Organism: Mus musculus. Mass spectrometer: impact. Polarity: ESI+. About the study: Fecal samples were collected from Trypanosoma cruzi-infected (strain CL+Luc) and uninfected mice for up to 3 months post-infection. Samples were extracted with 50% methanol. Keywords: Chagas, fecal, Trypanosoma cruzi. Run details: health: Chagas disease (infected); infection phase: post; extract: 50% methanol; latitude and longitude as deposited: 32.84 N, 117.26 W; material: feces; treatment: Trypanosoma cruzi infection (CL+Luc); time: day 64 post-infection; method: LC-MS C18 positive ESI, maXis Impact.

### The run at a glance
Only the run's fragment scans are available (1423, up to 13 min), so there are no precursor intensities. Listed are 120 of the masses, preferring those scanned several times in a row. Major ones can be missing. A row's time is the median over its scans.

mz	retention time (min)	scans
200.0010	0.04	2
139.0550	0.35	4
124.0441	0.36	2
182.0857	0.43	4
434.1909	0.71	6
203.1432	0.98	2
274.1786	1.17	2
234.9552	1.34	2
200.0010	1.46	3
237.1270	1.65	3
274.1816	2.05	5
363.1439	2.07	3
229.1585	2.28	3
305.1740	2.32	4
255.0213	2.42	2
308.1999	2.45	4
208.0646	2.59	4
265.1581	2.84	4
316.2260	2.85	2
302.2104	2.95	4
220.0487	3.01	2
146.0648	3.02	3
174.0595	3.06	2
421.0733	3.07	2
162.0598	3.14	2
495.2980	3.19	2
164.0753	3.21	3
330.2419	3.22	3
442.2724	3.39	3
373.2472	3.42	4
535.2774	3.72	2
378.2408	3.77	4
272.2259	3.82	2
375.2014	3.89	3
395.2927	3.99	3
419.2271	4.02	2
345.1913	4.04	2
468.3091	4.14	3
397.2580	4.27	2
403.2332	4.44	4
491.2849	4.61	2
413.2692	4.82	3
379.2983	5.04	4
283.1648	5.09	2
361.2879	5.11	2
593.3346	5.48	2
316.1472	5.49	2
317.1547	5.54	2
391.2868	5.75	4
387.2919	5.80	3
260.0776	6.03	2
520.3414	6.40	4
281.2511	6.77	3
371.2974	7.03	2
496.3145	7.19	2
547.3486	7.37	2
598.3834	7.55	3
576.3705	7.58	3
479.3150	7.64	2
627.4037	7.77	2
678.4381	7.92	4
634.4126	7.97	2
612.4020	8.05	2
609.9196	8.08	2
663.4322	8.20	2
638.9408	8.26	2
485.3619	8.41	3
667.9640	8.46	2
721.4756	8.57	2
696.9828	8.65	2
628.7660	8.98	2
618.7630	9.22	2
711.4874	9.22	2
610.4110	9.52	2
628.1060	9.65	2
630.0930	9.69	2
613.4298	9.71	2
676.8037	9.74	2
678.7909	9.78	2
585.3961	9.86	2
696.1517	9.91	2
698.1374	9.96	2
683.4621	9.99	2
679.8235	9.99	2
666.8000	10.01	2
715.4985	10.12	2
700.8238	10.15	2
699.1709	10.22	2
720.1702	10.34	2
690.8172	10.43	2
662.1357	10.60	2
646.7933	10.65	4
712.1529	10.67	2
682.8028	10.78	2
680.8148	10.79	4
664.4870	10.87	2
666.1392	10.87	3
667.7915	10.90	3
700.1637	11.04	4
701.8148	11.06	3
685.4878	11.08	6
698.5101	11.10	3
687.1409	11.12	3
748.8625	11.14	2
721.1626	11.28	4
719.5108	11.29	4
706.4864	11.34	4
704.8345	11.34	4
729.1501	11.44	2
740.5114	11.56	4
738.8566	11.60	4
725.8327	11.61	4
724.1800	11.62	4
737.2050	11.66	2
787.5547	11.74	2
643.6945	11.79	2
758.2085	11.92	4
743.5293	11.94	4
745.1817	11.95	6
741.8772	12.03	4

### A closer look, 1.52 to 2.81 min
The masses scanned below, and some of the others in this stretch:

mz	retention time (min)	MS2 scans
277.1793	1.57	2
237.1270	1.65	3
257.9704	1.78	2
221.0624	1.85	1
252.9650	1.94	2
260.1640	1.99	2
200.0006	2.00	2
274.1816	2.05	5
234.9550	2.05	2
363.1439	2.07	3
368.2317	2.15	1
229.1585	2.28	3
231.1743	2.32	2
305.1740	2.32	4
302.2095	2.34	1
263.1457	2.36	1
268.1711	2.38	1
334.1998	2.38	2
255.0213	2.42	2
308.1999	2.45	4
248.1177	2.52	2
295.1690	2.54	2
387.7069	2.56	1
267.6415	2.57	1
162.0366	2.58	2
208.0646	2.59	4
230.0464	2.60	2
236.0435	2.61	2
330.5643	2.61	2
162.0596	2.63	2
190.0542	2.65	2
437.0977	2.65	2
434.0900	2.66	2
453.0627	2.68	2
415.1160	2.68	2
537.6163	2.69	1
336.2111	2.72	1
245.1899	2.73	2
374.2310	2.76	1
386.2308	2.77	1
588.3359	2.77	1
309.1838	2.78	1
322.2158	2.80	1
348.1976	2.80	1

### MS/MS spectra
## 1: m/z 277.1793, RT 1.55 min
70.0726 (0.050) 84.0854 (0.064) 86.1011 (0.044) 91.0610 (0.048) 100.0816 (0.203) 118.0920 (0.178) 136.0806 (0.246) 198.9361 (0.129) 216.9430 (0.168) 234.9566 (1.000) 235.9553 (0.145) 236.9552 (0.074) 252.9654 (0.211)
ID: Tentative composition C17H25O3+. The call may need more than this one scan. Much of the strong signal is not assigned to this ion.

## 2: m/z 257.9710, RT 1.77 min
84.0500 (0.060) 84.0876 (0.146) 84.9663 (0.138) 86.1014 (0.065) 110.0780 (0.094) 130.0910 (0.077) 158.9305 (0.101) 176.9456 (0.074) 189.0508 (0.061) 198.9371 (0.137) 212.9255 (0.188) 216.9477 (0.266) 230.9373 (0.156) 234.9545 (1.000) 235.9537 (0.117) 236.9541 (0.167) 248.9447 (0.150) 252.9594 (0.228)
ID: Reads as inorganic or metal-containing ion.

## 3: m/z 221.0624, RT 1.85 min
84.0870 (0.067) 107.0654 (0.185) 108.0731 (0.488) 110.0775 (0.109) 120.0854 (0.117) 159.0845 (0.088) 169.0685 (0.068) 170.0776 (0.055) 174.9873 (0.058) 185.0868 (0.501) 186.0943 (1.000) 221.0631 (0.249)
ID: Tentative composition C9H15Cl2N2+. This scan alone may not settle the call.
Peak assignments: 185.0868 C9H14ClN2+ (HCl lost); 221.0631 C9H15Cl2N2+ precursor

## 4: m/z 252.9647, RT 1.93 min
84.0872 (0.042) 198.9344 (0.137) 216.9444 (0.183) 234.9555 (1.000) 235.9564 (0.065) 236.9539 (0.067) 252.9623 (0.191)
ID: Reads as inorganic or metal-containing ion.

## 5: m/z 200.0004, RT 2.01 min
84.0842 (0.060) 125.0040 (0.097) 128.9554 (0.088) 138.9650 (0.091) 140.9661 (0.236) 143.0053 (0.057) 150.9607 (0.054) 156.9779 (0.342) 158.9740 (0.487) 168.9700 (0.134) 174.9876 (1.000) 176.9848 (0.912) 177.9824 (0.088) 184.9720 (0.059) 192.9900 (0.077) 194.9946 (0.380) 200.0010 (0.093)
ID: Reads as inorganic or metal-containing ion.

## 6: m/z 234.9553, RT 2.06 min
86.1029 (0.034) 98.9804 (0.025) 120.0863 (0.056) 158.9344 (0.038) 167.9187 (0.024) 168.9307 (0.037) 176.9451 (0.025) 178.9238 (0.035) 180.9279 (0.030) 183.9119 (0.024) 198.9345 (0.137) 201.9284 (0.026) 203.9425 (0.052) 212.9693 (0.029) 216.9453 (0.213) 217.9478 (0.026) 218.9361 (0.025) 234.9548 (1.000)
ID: Reads as inorganic or metal-containing ion.

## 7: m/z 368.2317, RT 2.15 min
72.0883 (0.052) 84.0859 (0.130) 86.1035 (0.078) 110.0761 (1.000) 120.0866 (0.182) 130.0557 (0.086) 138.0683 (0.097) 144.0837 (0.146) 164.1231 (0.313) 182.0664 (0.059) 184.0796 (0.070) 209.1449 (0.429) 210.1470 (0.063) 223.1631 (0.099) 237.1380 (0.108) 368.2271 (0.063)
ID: Tentative composition C17H30N5O4+. This scan alone may not settle the call. Much of the strong signal is not assigned to this ion.

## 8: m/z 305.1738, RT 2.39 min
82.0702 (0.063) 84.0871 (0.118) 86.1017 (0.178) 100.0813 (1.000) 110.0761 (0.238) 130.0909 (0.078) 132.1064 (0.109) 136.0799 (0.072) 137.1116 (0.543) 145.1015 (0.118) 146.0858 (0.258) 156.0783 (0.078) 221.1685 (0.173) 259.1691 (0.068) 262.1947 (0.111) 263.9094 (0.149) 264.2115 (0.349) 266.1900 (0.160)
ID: Tentative composition C13H25N2O6+. This scan alone may not settle the call. Much of the strong signal is not assigned to this ion.

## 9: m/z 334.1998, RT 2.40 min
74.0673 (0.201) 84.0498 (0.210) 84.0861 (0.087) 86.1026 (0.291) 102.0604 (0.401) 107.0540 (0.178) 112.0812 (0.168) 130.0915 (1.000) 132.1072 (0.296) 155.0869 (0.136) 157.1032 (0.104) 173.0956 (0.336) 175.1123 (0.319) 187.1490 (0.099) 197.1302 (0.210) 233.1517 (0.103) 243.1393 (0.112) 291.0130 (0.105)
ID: Fragments with one fitting formula: 157.1032 C12H13+, 155.0869 C12H11+.

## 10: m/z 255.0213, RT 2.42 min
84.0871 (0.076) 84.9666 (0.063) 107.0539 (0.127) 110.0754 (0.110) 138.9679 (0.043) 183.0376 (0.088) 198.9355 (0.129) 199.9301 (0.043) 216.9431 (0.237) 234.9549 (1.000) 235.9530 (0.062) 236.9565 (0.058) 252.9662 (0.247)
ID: Reads as inorganic or metal-containing ion.

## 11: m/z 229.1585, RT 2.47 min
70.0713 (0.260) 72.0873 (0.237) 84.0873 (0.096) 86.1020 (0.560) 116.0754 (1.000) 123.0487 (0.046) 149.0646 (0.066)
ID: Tentative composition C16H21O+. Possibly formed in the source. Much of the strong signal is not assigned to this ion.

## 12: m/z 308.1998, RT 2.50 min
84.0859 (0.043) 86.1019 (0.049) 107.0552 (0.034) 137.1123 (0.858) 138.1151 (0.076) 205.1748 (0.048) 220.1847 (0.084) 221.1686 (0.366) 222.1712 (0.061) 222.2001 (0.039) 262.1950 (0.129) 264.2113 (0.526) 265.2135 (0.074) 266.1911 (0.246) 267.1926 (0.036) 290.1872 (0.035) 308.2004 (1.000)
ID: Tentative composition C16H26N3O3+. This scan alone may not settle the call.

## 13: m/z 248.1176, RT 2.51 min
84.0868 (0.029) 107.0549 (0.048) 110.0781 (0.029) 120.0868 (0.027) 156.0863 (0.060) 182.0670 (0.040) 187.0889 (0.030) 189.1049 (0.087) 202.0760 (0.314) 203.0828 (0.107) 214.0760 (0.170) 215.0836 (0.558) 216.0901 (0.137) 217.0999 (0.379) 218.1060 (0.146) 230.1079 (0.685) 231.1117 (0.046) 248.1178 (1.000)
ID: Tentative formulas, best first: C10H19ClN3O2+ 0.09. Mass differences fit H2O to 230.1079, CH4O to 216.0901, C2H6O to 202.0760.

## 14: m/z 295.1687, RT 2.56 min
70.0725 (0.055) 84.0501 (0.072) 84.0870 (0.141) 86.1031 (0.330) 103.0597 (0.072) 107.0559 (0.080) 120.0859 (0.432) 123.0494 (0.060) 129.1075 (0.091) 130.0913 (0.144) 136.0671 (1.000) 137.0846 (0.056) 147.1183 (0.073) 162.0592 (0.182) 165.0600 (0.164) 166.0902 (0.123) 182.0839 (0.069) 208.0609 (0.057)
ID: Tentative composition C15H23N2O4+. This scan alone may not settle the call. Much of the strong signal is not assigned to this ion.

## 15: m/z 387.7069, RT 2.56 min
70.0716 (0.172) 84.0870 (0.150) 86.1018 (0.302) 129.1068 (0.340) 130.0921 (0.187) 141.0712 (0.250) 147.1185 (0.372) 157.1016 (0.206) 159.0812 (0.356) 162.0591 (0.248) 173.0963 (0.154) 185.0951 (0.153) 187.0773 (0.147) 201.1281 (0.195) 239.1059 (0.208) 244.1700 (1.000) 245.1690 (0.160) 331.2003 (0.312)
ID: Fragments with one fitting formula: 147.1185 C11H15+, 141.0712 C11H9+.

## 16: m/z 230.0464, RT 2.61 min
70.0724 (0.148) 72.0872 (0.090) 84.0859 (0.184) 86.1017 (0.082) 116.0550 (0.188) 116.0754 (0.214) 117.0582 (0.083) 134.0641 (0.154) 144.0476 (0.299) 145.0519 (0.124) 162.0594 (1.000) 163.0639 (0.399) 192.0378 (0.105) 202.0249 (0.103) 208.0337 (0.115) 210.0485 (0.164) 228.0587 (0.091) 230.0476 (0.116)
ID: C7H13NNaO4S+; most likely C7H13NO4S as [M+Na]+. No structure assigned. Class: Carboxylic acids and derivatives. This ion alone may not settle the call.
Peak assignments: 116.0550 C5H10NS+; 134.0641 C5H12NOS+ (C2HNaO3 lost); 162.0594 C6H12NO2S+ (CHNaO2 lost); 230.0476 C7H13NNaO4S+ precursor

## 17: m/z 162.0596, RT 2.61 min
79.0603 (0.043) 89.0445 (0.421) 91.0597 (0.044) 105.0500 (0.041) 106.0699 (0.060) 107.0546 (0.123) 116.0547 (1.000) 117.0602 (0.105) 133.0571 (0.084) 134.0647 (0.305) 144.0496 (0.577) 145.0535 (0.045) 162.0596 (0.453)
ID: C6H12NO2S+; most likely C6H11NO2S as [M+H]+. No structure assigned. This scan alone may not settle the call.
Peak assignments: 106.0699 C4H12NS+ (C2O2 lost); 107.0546 C4H11OS+ (C2HNO lost); 116.0547 C5H10NS+ (CH2O2 lost); 134.0647 C5H12NOS+ (CO lost); 144.0496 C6H10NOS+ (H2O lost); 162.0596 C6H12NO2S+ precursor

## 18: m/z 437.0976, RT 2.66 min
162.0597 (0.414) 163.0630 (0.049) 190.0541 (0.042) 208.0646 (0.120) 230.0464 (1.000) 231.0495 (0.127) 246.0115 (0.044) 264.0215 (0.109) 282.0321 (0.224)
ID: Tentative composition C20H18N2NaO8+.
Peak assignments: 230.0464 C12H8NO4+

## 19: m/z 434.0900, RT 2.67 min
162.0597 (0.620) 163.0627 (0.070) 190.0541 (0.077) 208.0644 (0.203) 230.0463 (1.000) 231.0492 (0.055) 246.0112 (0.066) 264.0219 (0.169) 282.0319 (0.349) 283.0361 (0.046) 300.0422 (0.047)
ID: Tentative formulas, best first: C15H20N3O10S+ 0.11.

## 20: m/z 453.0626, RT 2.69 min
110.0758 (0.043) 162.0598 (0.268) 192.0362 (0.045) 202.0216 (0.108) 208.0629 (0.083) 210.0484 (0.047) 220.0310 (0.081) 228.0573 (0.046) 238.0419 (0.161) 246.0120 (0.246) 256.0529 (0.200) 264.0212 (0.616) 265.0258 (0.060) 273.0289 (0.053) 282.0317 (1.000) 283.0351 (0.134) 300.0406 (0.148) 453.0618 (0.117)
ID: Tentative formulas, best first: C18H17N2O10S+ 0.19.

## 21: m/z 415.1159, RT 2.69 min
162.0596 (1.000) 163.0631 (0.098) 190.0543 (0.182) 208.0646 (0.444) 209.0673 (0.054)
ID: The ion is C20H19N2O8+.

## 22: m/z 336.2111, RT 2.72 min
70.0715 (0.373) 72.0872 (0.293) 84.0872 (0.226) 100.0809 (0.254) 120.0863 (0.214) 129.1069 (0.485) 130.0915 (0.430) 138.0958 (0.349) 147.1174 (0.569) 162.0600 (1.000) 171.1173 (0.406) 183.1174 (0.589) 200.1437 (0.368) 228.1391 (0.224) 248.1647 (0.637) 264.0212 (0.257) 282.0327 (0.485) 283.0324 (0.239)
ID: Tentative formulas, best first: C19H31NO2P+ 0.22.

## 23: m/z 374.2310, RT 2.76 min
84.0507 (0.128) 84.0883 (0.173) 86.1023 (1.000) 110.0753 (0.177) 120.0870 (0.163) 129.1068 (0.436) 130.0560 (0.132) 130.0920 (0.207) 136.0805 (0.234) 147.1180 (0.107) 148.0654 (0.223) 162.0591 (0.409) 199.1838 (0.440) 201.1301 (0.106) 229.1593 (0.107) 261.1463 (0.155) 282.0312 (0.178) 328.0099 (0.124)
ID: Tentative composition C17H32N3O6+. Much of the strong signal is not assigned to this ion.

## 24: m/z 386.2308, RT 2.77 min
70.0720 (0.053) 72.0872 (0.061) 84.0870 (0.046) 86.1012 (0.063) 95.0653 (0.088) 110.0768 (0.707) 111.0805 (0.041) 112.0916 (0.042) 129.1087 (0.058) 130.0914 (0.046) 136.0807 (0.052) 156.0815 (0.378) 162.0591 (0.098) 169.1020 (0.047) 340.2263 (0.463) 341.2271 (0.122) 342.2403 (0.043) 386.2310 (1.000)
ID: Tentative composition C18H32N3O6+. This scan alone may not settle the call.

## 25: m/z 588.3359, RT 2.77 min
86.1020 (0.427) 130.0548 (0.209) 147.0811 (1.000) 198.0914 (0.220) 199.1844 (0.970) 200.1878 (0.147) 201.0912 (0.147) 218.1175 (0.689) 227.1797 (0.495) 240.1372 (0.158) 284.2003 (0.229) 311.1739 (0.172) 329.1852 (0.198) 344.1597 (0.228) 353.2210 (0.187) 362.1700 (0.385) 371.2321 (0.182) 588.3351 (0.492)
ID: C25H46N7O9+; most likely C25H45N7O9 as [M+H]+. No structure assigned. This scan alone may not settle the call.
Peak assignments: 147.0811 C10H11O+; 227.1797 C17H23+; 344.1597 C13H22N5O6+; 362.1700 C13H24N5O7+; 588.3351 C25H46N7O9+ precursor

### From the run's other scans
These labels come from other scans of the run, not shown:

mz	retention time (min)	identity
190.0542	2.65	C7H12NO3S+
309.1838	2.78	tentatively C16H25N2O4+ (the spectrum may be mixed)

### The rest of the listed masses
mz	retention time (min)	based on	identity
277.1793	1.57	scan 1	tentatively C17H25O3+ (the spectrum may be mixed)
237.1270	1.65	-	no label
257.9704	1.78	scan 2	probably an inorganic or metal-containing ion
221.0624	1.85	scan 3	tentatively C9H15Cl2N2+
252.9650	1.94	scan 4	probably an inorganic or metal-containing ion
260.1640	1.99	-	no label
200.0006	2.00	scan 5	probably an inorganic or metal-containing ion
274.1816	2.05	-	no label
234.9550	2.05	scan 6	probably an inorganic or metal-containing ion
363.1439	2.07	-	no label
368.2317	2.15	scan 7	tentatively C17H30N5O4+ (the spectrum may be mixed)
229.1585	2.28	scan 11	tentatively C16H21O+ (the spectrum may be mixed)
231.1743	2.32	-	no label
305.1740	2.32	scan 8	tentatively C13H25N2O6+ (the spectrum may be mixed)
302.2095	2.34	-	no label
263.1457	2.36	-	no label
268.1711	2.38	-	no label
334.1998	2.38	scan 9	no label
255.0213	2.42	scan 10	probably an inorganic or metal-containing ion
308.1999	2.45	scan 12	tentatively C16H26N3O3+
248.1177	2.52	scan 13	no label
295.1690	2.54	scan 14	tentatively C15H23N2O4+ (the spectrum may be mixed)
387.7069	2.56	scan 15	no label
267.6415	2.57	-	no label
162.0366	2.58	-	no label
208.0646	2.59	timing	probably [M+H]+ of the molecule that gives 230.0464 (C7H13NO4S)
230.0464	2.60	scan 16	probably C7H13NO4S [M+Na]+
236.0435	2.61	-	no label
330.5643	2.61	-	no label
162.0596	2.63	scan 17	probably C6H11NO2S [M+H]+
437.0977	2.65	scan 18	tentatively C20H18N2NaO8+
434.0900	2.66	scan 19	no label
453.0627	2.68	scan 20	no label
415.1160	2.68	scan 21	probably C20H19N2O8+
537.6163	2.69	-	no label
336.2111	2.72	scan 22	no label
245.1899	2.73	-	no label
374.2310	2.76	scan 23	tentatively C17H32N3O6+ (the spectrum may be mixed)
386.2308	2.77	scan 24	tentatively C18H32N3O6+
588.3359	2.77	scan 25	probably C25H45N7O9 [M+H]+
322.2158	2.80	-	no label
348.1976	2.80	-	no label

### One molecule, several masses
- At 2.60 min, 2 masses probably come from one molecule, C7H13NO4S: 230.0464 [M+Na]+ and 208.0646 [M+H]+.